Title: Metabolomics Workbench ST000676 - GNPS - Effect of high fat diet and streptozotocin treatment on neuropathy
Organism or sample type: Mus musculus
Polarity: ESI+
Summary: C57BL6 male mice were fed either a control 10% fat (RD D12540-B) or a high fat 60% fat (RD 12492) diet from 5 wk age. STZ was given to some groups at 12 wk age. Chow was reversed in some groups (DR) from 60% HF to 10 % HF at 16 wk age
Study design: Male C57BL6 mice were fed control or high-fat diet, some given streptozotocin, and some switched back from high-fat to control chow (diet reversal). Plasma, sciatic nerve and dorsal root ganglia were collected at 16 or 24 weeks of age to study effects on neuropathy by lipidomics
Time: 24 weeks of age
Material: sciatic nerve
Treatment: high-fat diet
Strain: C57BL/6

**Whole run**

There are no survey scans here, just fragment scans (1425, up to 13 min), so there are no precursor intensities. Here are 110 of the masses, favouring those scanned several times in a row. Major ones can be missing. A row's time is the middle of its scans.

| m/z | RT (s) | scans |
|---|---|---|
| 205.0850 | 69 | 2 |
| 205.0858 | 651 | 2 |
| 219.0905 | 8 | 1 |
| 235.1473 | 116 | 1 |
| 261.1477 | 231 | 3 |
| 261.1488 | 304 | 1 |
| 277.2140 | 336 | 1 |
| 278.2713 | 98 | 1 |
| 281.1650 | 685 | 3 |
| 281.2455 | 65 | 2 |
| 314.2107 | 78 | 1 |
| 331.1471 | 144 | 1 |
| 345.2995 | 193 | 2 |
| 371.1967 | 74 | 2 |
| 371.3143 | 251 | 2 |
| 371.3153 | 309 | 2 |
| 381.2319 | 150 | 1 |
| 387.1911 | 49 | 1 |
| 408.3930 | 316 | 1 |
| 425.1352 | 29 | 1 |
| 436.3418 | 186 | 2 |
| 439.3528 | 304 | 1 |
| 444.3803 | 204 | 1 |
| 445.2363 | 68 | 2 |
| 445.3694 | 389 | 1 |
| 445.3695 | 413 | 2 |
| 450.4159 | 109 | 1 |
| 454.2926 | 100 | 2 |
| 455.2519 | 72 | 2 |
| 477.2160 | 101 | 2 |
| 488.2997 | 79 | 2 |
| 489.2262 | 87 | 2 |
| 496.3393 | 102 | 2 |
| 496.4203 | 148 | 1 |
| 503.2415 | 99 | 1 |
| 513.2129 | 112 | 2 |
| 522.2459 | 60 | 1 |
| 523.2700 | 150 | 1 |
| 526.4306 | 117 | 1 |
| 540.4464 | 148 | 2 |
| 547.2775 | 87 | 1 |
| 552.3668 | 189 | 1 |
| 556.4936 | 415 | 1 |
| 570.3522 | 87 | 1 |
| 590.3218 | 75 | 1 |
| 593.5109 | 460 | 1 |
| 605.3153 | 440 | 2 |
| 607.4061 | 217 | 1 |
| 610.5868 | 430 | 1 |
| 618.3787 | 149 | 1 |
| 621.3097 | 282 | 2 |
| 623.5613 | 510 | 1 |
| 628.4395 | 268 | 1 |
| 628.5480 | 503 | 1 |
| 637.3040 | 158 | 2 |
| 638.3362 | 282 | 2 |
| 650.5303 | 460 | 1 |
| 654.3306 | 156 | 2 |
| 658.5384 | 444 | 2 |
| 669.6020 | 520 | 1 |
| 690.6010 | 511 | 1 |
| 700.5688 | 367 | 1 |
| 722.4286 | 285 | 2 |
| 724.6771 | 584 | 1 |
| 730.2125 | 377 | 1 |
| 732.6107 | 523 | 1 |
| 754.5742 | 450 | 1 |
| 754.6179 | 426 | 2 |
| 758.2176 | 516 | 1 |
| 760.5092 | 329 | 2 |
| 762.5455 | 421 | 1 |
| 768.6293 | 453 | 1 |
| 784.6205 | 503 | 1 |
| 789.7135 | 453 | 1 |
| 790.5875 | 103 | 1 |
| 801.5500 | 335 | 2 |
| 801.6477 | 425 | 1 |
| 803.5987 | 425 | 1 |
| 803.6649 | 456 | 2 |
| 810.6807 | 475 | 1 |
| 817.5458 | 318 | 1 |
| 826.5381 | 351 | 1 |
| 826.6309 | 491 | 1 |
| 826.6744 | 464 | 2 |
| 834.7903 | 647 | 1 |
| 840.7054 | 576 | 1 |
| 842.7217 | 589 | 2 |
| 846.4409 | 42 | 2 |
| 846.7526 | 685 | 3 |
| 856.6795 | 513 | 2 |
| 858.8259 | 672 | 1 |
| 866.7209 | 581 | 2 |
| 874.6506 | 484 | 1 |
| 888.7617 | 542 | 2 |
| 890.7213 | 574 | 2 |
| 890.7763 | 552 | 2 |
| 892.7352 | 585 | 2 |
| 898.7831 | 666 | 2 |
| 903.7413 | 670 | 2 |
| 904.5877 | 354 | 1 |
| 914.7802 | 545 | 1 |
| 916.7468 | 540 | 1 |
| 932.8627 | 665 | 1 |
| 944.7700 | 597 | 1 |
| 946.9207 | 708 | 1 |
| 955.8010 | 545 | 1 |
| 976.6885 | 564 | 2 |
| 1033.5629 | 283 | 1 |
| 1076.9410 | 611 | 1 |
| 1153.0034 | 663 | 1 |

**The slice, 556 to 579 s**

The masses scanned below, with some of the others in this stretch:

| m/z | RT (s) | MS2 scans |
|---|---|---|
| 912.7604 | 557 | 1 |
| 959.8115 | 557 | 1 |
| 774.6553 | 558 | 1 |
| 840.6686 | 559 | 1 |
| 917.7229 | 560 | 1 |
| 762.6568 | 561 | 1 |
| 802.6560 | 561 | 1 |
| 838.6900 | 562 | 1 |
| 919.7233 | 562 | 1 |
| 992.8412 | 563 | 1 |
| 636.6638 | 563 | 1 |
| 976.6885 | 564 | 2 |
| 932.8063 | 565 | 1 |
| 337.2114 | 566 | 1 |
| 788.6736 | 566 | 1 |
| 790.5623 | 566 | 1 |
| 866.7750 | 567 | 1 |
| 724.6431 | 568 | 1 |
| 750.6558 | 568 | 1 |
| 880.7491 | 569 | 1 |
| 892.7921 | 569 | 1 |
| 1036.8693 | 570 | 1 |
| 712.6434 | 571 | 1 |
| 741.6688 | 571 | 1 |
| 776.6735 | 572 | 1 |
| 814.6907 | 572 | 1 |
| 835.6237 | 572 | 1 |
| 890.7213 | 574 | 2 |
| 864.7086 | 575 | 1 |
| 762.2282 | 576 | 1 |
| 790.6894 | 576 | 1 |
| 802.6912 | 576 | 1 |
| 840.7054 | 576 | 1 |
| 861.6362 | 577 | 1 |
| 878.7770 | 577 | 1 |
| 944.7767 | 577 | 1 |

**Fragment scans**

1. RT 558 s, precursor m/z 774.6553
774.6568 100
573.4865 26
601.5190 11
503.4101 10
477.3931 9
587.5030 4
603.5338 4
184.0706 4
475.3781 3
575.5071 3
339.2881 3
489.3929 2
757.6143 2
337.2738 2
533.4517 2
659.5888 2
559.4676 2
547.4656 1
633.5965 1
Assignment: triacylglycerol; TG 45:4; C48H84O6; [M+NH4]+.
Fragment ions:
  337.2738 C21H37O3+
  339.2881 C21H39O3+
  475.3781 C30H51O4+
  477.3931 C30H53O4+
  489.3929 C31H53O4+
  503.4101 C32H55O4+
  533.4517 C34H61O4+
  559.4676 C36H63O4+
  573.4865 C37H65O4+
  587.5030 C38H67O4+
  601.5190 C39H69O4+
  603.5338 C39H71O4+
  633.5965 C45H77O+
  774.6568 precursor

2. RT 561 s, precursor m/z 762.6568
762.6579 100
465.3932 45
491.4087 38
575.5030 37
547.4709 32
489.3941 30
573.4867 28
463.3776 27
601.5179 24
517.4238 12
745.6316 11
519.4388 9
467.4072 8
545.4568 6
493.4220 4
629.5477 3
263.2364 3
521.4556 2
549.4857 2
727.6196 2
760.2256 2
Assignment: triacylglycerol; TG 44:3; C47H84O6; [M+NH4]+.
Fragment ions:
  263.2364 C18H31O+
  463.3776 C29H51O4+
  465.3932 C29H53O4+
  467.4072 C29H55O4+
  489.3941 C31H53O4+
  491.4087 C31H55O4+
  493.4220 C31H57O4+
  517.4238 C33H57O4+
  519.4388 C33H59O4+
  521.4556 C33H61O4+
  545.4568 C35H61O4+
  547.4709 C35H63O4+
  549.4857 C35H65O4+
  573.4867 C37H65O4+
  575.5030 C37H67O4+
  601.5179 C39H69O4+
  629.5477 C41H73O4+
  727.6196 C47H83O5+
  745.6316 C47H85O6+
  762.6579 precursor

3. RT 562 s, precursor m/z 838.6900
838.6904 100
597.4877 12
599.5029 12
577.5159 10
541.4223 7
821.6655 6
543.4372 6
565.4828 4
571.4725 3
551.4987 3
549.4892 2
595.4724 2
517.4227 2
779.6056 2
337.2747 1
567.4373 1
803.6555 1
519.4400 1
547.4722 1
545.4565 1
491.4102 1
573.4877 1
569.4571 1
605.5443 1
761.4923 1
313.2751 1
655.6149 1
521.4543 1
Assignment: Lipid: TG 50:7 (C53H88O6, [M+NH4]+). Only the total of carbons and double bonds is known.
Fragment ions:
  337.2747 C21H37O3+
  491.4102 C31H55O4+
  517.4227 C33H57O4+
  519.4400 C33H59O4+
  521.4543 C33H61O4+
  541.4223 C35H57O4+
  543.4372 C35H59O4+
  545.4565 C35H61O4+
  547.4722 C35H63O4+
  551.4987 C35H67O4+
  565.4828 C35H65O5+
  567.4373 C37H59O4+
  569.4571 C37H61O4+
  571.4725 C37H63O4+
  573.4877 C37H65O4+
  577.5159 C37H69O4+
  595.4724 C39H63O4+
  597.4877 C39H65O4+
  599.5029 C39H67O4+
  605.5443 C39H73O4+
  655.6149 C48H79+
  803.6555 C53H87O5+
  821.6655 C53H89O6+
  838.6904 precursor

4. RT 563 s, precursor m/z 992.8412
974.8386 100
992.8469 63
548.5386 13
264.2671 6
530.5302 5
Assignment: Ion C60H114NO9+, likely [M+H]+ of C60H113NO9; structure open. Confidence 0.98. Likely class: Sphingolipids.
Fragment ions:
  264.2671 C18H34N+
  548.5386 C36H70NO2+
  974.8386 C60H112NO8+
  992.8469 precursor
Chance of each structure for C60H113NO9 [M+H]+:
  9% CCCCCCCCC=CCCCCCCCC(=O)OCC1OC(OCC(NC(=O)CCCCCCCCCCCCCCCCC)C(O)C=CCCCCCCCCCCCCC)C(O)C(O)C1O (in silico)
  6% CCCCCCC=CCCCCCCCCCC(=O)OC1C(OCC(NC(=O)CCCCCCCCCCCCCCCCC)C(O)C=CCCCCCCCCCCCCC)OC(CO)C(O)C1O (in silico)
  85% none of these

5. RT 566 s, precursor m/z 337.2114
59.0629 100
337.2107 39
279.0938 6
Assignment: Best ion formula, uncertain: C18H29N2O4+. Some main peaks are unassigned, so the spectrum may be mixed.

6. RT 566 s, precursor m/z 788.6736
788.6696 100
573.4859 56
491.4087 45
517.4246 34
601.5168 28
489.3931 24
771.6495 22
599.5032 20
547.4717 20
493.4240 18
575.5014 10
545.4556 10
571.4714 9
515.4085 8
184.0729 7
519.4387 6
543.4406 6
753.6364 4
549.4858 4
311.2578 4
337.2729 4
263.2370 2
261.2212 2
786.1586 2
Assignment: [M+NH4]+ of TG 46:4, C49H86O6 (rule-based lipid annotation).
Fragment ions:
  261.2212 C18H29O+
  263.2370 C18H31O+
  311.2578 C19H35O3+
  337.2729 C21H37O3+
  489.3931 C31H53O4+
  491.4087 C31H55O4+
  493.4240 C31H57O4+
  515.4085 C33H55O4+
  517.4246 C33H57O4+
  519.4387 C33H59O4+
  543.4406 C35H59O4+
  545.4556 C35H61O4+
  547.4717 C35H63O4+
  549.4858 C35H65O4+
  571.4714 C37H63O4+
  573.4859 C37H65O4+
  575.5014 C37H67O4+
  599.5032 C39H67O4+
  601.5168 C39H69O4+
  753.6364 C49H85O5+
  771.6495 C49H87O6+
  788.6696 precursor

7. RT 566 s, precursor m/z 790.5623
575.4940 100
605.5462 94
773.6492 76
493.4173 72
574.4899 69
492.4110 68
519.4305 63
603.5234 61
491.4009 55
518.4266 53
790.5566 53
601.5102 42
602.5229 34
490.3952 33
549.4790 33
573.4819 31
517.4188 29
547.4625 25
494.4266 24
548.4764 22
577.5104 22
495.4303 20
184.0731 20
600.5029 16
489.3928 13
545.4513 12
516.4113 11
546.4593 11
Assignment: PS 36:1, C42H80NO10P, [M+H]+; phosphatidylserine by its class-specific fragments.
Fragment ions:
  489.3928 C31H53O4+
  545.4513 C35H61O4+
  546.4593 C31H65NO4P+
  548.4764 C31H67NO4P+
  573.4819 C37H65O4+
  602.5229 C35H73NO4P+
  605.5462 C39H73O4+
  790.5566 precursor

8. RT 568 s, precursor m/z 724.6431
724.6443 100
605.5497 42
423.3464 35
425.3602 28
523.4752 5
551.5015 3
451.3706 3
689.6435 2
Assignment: Level 3: TG 41:1 | C44H82O6 | [M+NH4]+.
Fragment ions:
  423.3464 C26H47O4+
  425.3602 C26H49O4+
  551.5015 C35H67O4+
  605.5497 C39H73O4+
  724.6443 precursor

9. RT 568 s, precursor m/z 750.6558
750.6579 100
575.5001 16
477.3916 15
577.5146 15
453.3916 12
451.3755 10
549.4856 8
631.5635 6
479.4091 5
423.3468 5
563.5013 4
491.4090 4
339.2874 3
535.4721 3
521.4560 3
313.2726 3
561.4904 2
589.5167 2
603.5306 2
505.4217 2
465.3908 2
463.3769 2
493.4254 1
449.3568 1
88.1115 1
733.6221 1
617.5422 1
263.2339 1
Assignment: triacylglycerol; TG 43:2; C46H84O6; [M+NH4]+.
Fragment ions:
  88.1115 C5H14N+
  313.2726 C19H37O3+
  339.2874 C21H39O3+
  423.3468 C26H47O4+
  451.3755 C28H51O4+
  453.3916 C28H53O4+
  463.3769 C29H51O4+
  465.3908 C29H53O4+
  477.3916 C30H53O4+
  479.4091 C30H55O4+
  491.4090 C31H55O4+
  493.4254 C31H57O4+
  505.4217 C32H57O4+
  521.4560 C33H61O4+
  535.4721 C34H63O4+
  549.4856 C35H65O4+
  563.5013 C36H67O4+
  575.5001 C37H67O4+
  577.5146 C37H69O4+
  589.5167 C38H69O4+
  603.5306 C39H71O4+
  631.5635 C41H75O4+
  750.6579 precursor

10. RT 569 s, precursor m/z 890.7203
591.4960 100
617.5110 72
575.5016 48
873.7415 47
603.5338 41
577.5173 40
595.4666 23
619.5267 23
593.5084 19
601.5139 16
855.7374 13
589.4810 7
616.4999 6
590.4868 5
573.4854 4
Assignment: [M+NH4]+ of TG 54:9, C57H92O6 (rule-based lipid annotation).
Fragment ions:
  573.4854 C37H65O4+
  575.5016 C37H67O4+
  577.5173 C37H69O4+
  589.4810 C37H65O5+
  591.4960 C37H67O5+
  593.5084 C37H69O5+
  595.4666 C39H63O4+
  601.5139 C39H69O4+
  603.5338 C39H71O4+
  617.5110 C39H69O5+
  619.5267 C39H71O5+

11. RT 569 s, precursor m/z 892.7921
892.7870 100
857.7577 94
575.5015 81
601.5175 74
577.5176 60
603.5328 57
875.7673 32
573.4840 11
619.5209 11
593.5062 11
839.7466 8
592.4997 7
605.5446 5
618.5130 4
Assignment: Ion C55H106NO7+, likely [M+NH4]+ of C55H102O7; structure open. Confidence 0.99. Likely class: Glycerolipids.
Fragment ions:
  575.5015 C37H67O4+
  577.5176 C37H69O4+
  603.5328 C39H71O4+
  605.5446 C39H73O4+
  839.7466 C55H99O5+
  857.7577 C55H101O6+
  875.7673 C55H103O7+
  892.7870 precursor

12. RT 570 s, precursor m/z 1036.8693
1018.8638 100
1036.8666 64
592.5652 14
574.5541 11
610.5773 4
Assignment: Ion C62H118NO10+, likely [M+H]+ of C62H117NO10; structure open. Confidence 0.98. Likely class: Sphingolipids.
Fragment ions:
  574.5541 C38H72NO2+
  592.5652 C38H74NO3+
  610.5773 C38H76NO4+
  1018.8638 C62H116NO9+
  1036.8666 precursor

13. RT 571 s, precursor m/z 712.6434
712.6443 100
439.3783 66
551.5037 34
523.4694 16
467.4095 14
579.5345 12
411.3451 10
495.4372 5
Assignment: triacylglycerol; TG 40:0; C43H82O6; [M+NH4]+.
Fragment ions:
  411.3451 C25H47O4+
  439.3783 C27H51O4+
  467.4095 C29H55O4+
  495.4372 C31H59O4+
  523.4694 C33H63O4+
  551.5037 C35H67O4+
  579.5345 C37H71O4+
  712.6443 precursor

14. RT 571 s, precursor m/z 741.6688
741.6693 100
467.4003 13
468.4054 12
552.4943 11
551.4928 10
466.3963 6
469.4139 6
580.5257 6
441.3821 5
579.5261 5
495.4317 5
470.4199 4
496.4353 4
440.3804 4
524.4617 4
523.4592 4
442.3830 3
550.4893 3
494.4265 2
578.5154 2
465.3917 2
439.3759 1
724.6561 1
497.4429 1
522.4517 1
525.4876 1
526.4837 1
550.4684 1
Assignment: Best ion formula, uncertain: C44H89N2O6+. Another ion of the same compound would help confirm this. Confidence 0.76.
Fragment ions:
  439.3759 C27H51O4+
  465.3917 C24H53N2O6+
  468.4054 C28H54NO4+
  470.4199 C28H56NO4+
  496.4353 C30H58NO4+
  525.4876 C33H65O4+
  526.4837 C32H64NO4+
  552.4943 C34H66NO4+
  580.5257 C36H70NO4+
  741.6693 precursor

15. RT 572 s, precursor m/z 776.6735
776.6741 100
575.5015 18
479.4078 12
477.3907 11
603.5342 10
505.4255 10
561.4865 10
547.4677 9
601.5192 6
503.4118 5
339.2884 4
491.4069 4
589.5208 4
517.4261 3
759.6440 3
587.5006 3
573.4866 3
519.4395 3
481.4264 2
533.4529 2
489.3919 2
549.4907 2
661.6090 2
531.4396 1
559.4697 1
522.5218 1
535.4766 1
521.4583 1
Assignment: [M+NH4]+ of TG 45:3, C48H86O6 (rule-based lipid annotation).
Fragment ions:
  339.2884 C21H39O3+
  477.3907 C30H53O4+
  479.4078 C30H55O4+
  481.4264 C30H57O4+
  489.3919 C31H53O4+
  491.4069 C31H55O4+
  505.4255 C32H57O4+
  517.4261 C33H57O4+
  519.4395 C33H59O4+
  521.4583 C33H61O4+
  522.5218 C34H68NO2+
  531.4396 C34H59O4+
  533.4529 C34H61O4+
  547.4677 C35H63O4+
  559.4697 C36H63O4+
  561.4865 C36H65O4+
  573.4866 C37H65O4+
  575.5015 C37H67O4+
  587.5006 C38H67O4+
  589.5208 C38H69O4+
  601.5192 C39H69O4+
  603.5342 C39H71O4+
  661.6090 C43H81O4+
  759.6440 C48H87O6+
  776.6741 precursor

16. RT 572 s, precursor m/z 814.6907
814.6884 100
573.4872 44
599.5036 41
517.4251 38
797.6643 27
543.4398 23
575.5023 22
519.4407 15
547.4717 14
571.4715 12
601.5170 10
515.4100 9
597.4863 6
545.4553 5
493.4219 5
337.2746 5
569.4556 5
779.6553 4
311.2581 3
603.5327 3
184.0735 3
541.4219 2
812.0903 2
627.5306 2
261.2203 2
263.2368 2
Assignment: triacylglycerol; TG 48:5; C51H88O6; [M+NH4]+.
Fragment ions:
  261.2203 C18H29O+
  263.2368 C18H31O+
  311.2581 C19H35O3+
  337.2746 C21H37O3+
  493.4219 C31H57O4+
  515.4100 C33H55O4+
  517.4251 C33H57O4+
  519.4407 C33H59O4+
  541.4219 C35H57O4+
  543.4398 C35H59O4+
  545.4553 C35H61O4+
  547.4717 C35H63O4+
  569.4556 C37H61O4+
  571.4715 C37H63O4+
  573.4872 C37H65O4+
  575.5023 C37H67O4+
  597.4863 C39H65O4+
  599.5036 C39H67O4+
  601.5170 C39H69O4+
  603.5327 C39H71O4+
  627.5306 C41H71O4+
  779.6553 C51H87O5+
  797.6643 C51H89O6+
  814.6884 precursor

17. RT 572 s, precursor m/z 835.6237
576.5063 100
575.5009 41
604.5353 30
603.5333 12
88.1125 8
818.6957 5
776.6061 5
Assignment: Comes out with scan 16, and the two masses fit one molecule, C51H88O6, as [M+NH4]+ there and [M+K]+ here. That would make the ion C51H88KO6+.
Fragment ions:
  575.5009 C37H67O4+
  576.5063 C37H68O4+•
  603.5333 C39H71O4+
  604.5353 C41H73K+•

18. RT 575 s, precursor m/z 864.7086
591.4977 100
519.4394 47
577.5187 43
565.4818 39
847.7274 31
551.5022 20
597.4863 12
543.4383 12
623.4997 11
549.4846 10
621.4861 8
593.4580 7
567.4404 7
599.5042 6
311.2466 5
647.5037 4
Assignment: Best ion formula, uncertain: C55H94NO6+.
Fragment ions:
  519.4394 C33H59O4+
  543.4383 C35H59O4+
  549.4846 C35H65O4+
  551.5022 C35H67O4+
  565.4818 C35H65O5+
  567.4404 C37H59O4+
  577.5187 C37H69O4+
  591.4977 C37H67O5+
  593.4580 C39H61O4+
  597.4863 C39H65O4+
  621.4861 C41H65O4+
  623.4997 C41H67O4+
  647.5037 C43H67O4+

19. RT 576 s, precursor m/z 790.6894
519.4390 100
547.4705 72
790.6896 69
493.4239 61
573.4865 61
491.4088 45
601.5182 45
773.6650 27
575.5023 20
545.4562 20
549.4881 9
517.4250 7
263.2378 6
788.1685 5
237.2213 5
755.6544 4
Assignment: Level 3: TG 46:3 | C49H88O6 | [M+NH4]+.
Fragment ions:
  237.2213 C16H29O+
  263.2378 C18H31O+
  491.4088 C31H55O4+
  493.4239 C31H57O4+
  517.4250 C33H57O4+
  519.4390 C33H59O4+
  545.4562 C35H61O4+
  547.4705 C35H63O4+
  549.4881 C35H65O4+
  573.4865 C37H65O4+
  575.5023 C37H67O4+
  601.5182 C39H69O4+
  755.6544 C49H87O5+
  773.6650 C49H89O6+
  790.6896 precursor

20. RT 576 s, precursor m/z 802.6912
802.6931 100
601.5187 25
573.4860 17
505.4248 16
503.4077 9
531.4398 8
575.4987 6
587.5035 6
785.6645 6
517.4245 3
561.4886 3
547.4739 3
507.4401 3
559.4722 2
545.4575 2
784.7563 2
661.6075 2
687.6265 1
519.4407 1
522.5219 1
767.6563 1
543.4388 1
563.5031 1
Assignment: [M+NH4]+ of TG 47:4, C50H88O6 (rule-based lipid annotation).
Fragment ions:
  503.4077 C32H55O4+
  505.4248 C32H57O4+
  507.4401 C32H59O4+
  517.4245 C33H57O4+
  519.4407 C33H59O4+
  522.5219 C34H68NO2+
  531.4398 C34H59O4+
  543.4388 C35H59O4+
  545.4575 C35H61O4+
  547.4739 C35H63O4+
  559.4722 C36H63O4+
  561.4886 C36H65O4+
  563.5031 C36H67O4+
  573.4860 C37H65O4+
  575.4987 C37H67O4+
  587.5035 C38H67O4+
  601.5187 C39H69O4+
  661.6075 C43H81O4+
  687.6265 C45H83O4+
  767.6563 C50H87O5+
  785.6645 C50H89O6+
  802.6931 precursor

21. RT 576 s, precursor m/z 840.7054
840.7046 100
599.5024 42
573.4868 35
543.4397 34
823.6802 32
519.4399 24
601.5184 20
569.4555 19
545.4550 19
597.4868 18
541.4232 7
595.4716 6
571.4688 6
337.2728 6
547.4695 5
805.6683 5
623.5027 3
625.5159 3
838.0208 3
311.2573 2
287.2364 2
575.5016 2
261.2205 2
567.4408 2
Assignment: triacylglycerol; TG 50:6; C53H90O6; [M+NH4]+.
Fragment ions:
  261.2205 C18H29O+
  287.2364 C20H31O+
  311.2573 C19H35O3+
  337.2728 C21H37O3+
  519.4399 C33H59O4+
  541.4232 C35H57O4+
  543.4397 C35H59O4+
  545.4550 C35H61O4+
  547.4695 C35H63O4+
  567.4408 C37H59O4+
  569.4555 C37H61O4+
  571.4688 C37H63O4+
  573.4868 C37H65O4+
  575.5016 C37H67O4+
  595.4716 C39H63O4+
  597.4868 C39H65O4+
  599.5024 C39H67O4+
  601.5184 C39H69O4+
  623.5027 C41H67O4+
  625.5159 C41H69O4+
  805.6683 C53H89O5+
  823.6802 C53H91O6+
  840.7046 precursor

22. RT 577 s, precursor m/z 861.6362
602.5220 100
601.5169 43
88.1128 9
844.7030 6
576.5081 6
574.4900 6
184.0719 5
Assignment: Elutes with scan 21, and together they fit one molecule, C53H90O6, as [M+NH4]+ there and [M+K]+ here. So this ion is probably C53H90KO6+.
Fragment ions:
  601.5169 C39H69O4+
  602.5220 C39H70O4+•

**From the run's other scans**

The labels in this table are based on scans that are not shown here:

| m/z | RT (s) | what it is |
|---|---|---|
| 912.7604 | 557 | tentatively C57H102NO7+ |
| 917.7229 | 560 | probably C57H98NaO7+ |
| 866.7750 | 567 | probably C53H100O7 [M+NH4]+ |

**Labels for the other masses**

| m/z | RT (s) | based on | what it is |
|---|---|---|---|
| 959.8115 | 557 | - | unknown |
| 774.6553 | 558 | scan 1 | TG 45:4, C48H84O6 [M+NH4]+ |
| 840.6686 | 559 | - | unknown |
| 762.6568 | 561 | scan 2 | TG 44:3, C47H84O6 [M+NH4]+ |
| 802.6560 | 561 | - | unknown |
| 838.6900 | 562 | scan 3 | TG 50:7, C53H88O6 [M+NH4]+ |
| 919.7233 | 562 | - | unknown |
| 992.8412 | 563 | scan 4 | probably C60H113NO9 [M+H]+ |
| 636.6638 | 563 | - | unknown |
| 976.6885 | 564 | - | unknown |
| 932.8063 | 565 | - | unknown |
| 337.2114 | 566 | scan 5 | tentatively C18H29N2O4+ (the spectrum may be mixed) |
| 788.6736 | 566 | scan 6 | TG 46:4, C49H86O6 [M+NH4]+ |
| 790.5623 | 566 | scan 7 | PS 36:1, C42H80NO10P [M+H]+ |
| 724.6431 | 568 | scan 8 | TG 41:1, C44H82O6 [M+NH4]+ |
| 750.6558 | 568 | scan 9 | TG 43:2, C46H84O6 [M+NH4]+ |
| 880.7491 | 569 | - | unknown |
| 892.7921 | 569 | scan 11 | probably C55H102O7 [M+NH4]+ |
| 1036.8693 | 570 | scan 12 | probably C62H117NO10 [M+H]+ |
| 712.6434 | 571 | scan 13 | TG 40:0, C43H82O6 [M+NH4]+ |
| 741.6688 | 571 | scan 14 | tentatively C44H89N2O6+ |
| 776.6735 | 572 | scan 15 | TG 45:3, C48H86O6 [M+NH4]+ |
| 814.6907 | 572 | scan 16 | TG 48:5, C51H88O6 [M+NH4]+ |
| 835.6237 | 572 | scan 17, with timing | probably [M+K]+ of the molecule that gives 814.6907 (TG 48:5) |
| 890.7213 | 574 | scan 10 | TG 54:9, C57H92O6 [M+NH4]+ |
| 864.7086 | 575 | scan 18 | tentatively C55H94NO6+ |
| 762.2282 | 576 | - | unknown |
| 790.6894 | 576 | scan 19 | TG 46:3, C49H88O6 [M+NH4]+ |
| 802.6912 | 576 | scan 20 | TG 47:4, C50H88O6 [M+NH4]+ |
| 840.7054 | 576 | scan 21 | TG 50:6, C53H90O6 [M+NH4]+ |
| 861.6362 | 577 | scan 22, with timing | probably [M+K]+ of the molecule that gives 840.7054 (TG 50:6) |
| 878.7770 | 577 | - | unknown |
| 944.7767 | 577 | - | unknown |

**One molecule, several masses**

- At 572 s, 2 masses probably come from one molecule, TG 48:5 (C51H88O6): 814.6907 [M+NH4]+ and 835.6237 [M+K]+.
- At 576 s, 2 masses probably come from one molecule, TG 50:6 (C53H90O6): 840.7054 [M+NH4]+ and 861.6362 [M+K]+.